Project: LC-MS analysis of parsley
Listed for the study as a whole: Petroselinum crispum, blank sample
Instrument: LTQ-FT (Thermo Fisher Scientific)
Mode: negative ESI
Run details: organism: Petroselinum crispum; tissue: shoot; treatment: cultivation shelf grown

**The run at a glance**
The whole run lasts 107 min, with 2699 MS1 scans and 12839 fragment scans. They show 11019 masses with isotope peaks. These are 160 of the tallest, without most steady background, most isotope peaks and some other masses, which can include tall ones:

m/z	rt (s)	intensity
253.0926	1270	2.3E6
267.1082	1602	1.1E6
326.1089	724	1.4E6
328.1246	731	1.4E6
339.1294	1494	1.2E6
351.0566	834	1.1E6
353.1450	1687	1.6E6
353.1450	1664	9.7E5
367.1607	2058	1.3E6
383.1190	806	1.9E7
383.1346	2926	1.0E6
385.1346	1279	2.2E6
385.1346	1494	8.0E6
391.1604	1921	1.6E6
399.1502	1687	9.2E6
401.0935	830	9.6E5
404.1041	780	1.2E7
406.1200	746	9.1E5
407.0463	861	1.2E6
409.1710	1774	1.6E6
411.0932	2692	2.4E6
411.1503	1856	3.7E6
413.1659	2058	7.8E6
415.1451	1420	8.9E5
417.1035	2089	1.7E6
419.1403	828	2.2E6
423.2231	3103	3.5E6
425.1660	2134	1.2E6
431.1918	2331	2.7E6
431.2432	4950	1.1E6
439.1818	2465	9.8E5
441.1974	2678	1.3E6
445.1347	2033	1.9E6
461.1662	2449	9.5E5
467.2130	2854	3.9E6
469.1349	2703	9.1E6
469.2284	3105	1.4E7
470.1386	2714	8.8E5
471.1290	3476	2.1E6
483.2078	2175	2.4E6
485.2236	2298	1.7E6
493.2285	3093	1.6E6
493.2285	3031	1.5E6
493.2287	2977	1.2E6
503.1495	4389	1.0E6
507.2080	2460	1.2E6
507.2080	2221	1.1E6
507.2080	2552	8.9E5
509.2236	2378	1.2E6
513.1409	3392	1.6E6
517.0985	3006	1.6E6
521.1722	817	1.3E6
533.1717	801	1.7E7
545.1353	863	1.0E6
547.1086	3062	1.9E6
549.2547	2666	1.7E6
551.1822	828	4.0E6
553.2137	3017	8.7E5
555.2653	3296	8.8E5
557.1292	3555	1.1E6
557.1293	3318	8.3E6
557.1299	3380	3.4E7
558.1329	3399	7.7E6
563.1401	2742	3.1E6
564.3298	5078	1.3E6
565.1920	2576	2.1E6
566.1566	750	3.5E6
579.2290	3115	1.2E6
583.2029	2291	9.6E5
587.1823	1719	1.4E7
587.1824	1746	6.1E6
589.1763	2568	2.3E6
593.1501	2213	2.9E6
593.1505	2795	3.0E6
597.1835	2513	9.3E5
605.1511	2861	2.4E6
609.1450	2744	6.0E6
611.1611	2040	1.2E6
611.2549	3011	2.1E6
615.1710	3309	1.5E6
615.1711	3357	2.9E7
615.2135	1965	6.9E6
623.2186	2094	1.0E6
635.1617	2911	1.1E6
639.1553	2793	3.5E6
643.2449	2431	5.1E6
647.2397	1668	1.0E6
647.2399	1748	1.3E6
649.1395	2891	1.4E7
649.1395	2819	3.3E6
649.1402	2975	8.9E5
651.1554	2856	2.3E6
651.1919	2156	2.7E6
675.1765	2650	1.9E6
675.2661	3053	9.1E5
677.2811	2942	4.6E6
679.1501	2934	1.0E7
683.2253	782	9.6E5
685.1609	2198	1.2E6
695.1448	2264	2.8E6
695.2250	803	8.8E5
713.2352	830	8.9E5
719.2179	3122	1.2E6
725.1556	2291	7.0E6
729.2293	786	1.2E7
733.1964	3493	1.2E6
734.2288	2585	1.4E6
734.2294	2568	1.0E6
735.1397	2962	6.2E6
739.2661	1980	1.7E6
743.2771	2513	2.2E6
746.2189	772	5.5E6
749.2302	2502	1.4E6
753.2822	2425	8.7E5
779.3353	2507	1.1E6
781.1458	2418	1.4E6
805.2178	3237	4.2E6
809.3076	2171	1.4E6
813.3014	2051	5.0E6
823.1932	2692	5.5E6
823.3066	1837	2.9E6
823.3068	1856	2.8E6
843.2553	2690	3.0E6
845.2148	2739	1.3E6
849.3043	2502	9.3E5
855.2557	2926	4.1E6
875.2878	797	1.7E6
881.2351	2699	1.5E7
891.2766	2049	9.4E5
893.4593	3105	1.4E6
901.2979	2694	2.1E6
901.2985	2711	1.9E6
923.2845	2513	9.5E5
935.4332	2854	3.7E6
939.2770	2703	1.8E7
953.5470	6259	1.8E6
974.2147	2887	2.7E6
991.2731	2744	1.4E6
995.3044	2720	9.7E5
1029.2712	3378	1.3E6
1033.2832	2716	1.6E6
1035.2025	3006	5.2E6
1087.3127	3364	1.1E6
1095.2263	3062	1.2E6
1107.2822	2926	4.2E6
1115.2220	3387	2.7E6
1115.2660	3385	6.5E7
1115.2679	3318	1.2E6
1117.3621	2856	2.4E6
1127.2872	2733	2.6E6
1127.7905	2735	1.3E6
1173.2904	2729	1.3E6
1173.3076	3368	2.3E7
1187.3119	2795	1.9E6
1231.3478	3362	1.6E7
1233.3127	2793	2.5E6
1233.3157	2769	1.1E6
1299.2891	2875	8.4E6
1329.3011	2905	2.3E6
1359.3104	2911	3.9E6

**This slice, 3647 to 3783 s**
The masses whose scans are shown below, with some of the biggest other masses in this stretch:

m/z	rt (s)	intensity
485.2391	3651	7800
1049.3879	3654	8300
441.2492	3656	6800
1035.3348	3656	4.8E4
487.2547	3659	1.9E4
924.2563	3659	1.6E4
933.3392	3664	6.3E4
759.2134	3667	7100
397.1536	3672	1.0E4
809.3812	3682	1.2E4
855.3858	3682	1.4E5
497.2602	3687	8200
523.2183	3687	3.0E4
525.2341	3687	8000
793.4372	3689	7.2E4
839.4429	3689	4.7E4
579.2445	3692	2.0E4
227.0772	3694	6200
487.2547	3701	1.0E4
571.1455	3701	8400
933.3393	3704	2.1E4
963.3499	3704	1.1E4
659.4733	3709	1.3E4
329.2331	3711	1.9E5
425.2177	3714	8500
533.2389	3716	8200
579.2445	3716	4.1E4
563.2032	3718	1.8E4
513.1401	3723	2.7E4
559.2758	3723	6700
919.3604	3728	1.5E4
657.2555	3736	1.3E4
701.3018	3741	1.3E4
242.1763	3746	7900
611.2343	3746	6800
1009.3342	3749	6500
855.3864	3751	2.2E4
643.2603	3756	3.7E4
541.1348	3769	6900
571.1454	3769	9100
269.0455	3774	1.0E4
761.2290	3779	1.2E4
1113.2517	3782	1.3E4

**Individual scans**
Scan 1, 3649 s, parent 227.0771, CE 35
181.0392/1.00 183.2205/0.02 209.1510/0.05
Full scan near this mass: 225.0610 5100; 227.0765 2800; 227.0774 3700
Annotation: Best ion formula, uncertain: C7H15O8-. This ion alone may not settle the call. Much of the strong signal is not assigned to this ion.

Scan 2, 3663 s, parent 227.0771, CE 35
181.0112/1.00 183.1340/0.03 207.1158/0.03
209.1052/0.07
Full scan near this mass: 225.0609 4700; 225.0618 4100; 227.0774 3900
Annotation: Ion formula C7H15O8-; adduct and structure open. This ion alone may not settle the call. Much of the strong signal is not assigned to this ion.

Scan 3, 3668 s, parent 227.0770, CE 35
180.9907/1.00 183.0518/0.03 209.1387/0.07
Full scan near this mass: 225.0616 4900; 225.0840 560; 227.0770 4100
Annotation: Best ion formula, uncertain: C7H15O8-. This scan alone may not settle the call. Much of the strong signal is not assigned to this ion.

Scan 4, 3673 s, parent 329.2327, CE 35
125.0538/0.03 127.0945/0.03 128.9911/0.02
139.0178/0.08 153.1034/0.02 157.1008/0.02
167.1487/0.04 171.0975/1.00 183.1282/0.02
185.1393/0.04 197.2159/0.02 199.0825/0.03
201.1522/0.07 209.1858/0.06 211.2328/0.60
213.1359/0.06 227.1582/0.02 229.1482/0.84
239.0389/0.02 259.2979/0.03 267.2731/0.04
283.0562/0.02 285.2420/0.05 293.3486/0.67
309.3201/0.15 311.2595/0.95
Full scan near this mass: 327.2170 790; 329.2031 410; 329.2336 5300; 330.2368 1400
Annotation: Best ion formula, uncertain: C18H33O5-. Much of the strong signal is not assigned to this ion.

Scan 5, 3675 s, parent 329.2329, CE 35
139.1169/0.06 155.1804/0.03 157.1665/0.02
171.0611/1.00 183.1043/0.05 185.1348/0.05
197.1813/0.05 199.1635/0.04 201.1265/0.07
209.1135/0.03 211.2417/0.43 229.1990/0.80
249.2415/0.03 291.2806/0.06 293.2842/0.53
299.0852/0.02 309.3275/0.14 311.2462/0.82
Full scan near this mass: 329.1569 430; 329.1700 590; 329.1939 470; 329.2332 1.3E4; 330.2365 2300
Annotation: Best ion formula, uncertain: C18H33O5-. Much of the strong signal is not assigned to this ion.

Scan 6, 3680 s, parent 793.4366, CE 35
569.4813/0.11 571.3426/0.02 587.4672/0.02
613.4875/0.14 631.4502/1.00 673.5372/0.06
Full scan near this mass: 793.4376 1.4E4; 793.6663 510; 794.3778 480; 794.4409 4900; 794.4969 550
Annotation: Best ion formula, uncertain: C42H65O14-. This ion alone may not settle the call. Much of the strong signal is not assigned to this ion.

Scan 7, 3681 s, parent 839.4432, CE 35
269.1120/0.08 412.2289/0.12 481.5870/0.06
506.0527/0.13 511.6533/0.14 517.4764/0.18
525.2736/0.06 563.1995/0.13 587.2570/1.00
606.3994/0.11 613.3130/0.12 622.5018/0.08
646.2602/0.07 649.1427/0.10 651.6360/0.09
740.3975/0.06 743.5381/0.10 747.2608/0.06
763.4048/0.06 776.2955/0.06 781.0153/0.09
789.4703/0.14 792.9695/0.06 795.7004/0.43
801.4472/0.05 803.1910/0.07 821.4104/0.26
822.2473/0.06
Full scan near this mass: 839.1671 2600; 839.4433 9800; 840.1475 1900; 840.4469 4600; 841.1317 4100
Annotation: Best ion formula, uncertain: C43H67O16-. This scan alone may not settle the call.

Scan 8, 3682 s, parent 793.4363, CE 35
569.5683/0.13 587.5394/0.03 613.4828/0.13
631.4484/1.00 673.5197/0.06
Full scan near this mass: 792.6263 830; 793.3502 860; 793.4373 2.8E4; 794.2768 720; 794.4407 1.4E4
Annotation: Best ion formula, uncertain: C42H65O14-. This ion alone may not settle the call.

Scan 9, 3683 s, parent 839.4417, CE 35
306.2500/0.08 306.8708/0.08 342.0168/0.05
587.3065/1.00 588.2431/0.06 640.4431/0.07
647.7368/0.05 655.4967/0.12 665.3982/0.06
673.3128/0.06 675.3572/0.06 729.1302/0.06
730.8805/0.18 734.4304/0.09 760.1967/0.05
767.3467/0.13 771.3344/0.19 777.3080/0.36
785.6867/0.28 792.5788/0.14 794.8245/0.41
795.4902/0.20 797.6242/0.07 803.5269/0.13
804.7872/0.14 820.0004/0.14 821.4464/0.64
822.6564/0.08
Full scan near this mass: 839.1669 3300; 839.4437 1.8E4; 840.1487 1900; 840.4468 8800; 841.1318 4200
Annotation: Best ion formula, uncertain: C43H67O16-. This scan alone may not settle the call. Much of the strong signal is not assigned to this ion.

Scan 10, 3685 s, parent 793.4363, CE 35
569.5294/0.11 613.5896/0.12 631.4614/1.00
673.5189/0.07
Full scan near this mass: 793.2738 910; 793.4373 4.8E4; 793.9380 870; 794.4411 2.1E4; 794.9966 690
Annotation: Best ion formula, uncertain: C42H65O14-. This ion alone may not settle the call.

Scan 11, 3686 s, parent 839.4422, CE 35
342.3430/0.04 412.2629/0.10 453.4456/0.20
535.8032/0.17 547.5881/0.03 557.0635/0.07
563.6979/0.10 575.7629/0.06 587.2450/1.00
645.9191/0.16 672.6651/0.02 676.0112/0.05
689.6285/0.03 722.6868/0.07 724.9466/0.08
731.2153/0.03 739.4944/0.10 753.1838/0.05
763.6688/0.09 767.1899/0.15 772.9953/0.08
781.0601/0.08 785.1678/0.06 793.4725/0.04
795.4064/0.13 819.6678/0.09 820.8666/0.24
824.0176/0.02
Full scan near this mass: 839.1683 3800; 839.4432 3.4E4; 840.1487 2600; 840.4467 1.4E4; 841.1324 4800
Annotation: Best ion formula, uncertain: C43H67O16-. This scan alone may not settle the call. Much of the strong signal is not assigned to this ion.

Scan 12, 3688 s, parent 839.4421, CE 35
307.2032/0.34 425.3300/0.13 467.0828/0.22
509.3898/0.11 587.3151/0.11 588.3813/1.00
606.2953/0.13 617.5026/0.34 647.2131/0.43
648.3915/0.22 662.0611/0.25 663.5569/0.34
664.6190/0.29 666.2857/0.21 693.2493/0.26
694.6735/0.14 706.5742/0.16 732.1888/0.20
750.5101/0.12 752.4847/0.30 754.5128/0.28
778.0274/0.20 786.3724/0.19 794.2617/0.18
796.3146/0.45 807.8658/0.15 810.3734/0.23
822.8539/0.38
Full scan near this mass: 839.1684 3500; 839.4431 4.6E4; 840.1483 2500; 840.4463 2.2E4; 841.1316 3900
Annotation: Best ion formula, uncertain: C43H67O16-. This scan alone may not settle the call. Much of the strong signal is not assigned to this ion.

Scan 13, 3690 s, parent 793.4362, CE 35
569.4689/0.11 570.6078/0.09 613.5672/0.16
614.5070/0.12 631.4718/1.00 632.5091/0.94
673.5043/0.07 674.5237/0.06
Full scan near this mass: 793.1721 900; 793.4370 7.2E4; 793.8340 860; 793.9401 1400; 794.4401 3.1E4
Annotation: Best ion formula, uncertain: C42H65O14-. This ion alone may not settle the call. Much of the strong signal is not assigned to this ion.

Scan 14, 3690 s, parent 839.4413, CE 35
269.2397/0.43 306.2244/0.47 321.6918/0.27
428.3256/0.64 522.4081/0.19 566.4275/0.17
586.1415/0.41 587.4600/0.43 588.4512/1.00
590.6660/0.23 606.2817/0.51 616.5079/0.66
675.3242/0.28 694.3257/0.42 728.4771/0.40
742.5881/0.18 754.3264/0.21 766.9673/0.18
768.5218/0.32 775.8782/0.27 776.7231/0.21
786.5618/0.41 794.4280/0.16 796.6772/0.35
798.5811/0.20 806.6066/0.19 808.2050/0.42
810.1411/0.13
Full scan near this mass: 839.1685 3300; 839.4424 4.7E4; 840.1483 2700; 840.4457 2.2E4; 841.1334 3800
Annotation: Best ion formula, uncertain: C43H67O16-. This scan alone may not settle the call. Much of the strong signal is not assigned to this ion.

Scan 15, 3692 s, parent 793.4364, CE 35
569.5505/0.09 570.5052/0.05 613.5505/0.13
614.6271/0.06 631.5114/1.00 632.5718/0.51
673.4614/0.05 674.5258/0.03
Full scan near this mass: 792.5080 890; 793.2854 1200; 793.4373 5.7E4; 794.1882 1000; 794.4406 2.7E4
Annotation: Best ion formula, uncertain: C42H65O14-. This ion alone may not settle the call. Much of the strong signal is not assigned to this ion.

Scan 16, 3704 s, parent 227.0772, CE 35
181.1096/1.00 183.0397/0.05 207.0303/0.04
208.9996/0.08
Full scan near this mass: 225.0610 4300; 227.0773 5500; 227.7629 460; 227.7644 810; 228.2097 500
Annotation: Ion formula C7H15O8-; adduct and structure open. This ion alone may not settle the call. Much of the strong signal is not assigned to this ion.

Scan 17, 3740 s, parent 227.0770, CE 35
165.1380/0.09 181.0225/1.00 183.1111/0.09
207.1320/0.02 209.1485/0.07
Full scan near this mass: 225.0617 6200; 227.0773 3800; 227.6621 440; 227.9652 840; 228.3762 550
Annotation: Best ion formula, uncertain: C7H15O8-. This ion alone may not settle the call. Much of the strong signal is not assigned to this ion.

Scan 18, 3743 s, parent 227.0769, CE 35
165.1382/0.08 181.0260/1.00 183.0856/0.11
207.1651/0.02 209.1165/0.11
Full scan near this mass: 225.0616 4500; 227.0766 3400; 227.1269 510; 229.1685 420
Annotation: Best ion formula, uncertain: C7H15O8-. This ion alone may not settle the call. Much of the strong signal is not assigned to this ion.

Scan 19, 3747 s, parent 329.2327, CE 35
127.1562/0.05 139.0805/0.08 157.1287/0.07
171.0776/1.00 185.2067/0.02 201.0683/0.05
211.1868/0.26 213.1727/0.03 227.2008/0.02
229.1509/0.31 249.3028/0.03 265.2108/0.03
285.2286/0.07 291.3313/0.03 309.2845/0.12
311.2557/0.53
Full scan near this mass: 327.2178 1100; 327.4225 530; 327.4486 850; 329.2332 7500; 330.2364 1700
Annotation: Best ion formula, uncertain: C18H33O5-. This scan alone may not settle the call. Much of the strong signal is not assigned to this ion.

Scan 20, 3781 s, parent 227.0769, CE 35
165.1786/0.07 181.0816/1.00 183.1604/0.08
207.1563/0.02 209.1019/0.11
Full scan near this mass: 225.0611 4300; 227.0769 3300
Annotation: Ion formula C7H15O8-; adduct and structure open. This ion alone may not settle the call. Much of the strong signal is not assigned to this ion.

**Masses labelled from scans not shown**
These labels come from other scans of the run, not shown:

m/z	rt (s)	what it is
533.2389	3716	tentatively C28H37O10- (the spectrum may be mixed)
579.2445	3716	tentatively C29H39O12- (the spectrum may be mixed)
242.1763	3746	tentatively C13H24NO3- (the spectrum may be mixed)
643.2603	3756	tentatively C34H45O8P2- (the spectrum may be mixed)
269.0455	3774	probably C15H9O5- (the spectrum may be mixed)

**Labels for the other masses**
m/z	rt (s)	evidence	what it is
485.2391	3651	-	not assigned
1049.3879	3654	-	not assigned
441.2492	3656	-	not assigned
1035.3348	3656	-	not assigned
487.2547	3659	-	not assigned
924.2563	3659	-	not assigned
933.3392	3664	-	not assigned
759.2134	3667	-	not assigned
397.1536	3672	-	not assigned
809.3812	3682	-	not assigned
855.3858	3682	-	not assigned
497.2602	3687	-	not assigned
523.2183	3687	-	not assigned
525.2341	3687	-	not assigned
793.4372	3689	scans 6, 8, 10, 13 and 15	tentatively C42H65O14- (the spectrum may be mixed)
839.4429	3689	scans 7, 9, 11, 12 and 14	tentatively C43H67O16-
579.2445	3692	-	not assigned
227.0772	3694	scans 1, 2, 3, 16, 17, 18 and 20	tentatively C7H15O8- (the spectrum may be mixed)
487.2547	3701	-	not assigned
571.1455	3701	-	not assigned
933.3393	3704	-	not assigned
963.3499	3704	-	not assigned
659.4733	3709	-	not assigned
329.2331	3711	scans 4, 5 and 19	tentatively C18H33O5- (the spectrum may be mixed)
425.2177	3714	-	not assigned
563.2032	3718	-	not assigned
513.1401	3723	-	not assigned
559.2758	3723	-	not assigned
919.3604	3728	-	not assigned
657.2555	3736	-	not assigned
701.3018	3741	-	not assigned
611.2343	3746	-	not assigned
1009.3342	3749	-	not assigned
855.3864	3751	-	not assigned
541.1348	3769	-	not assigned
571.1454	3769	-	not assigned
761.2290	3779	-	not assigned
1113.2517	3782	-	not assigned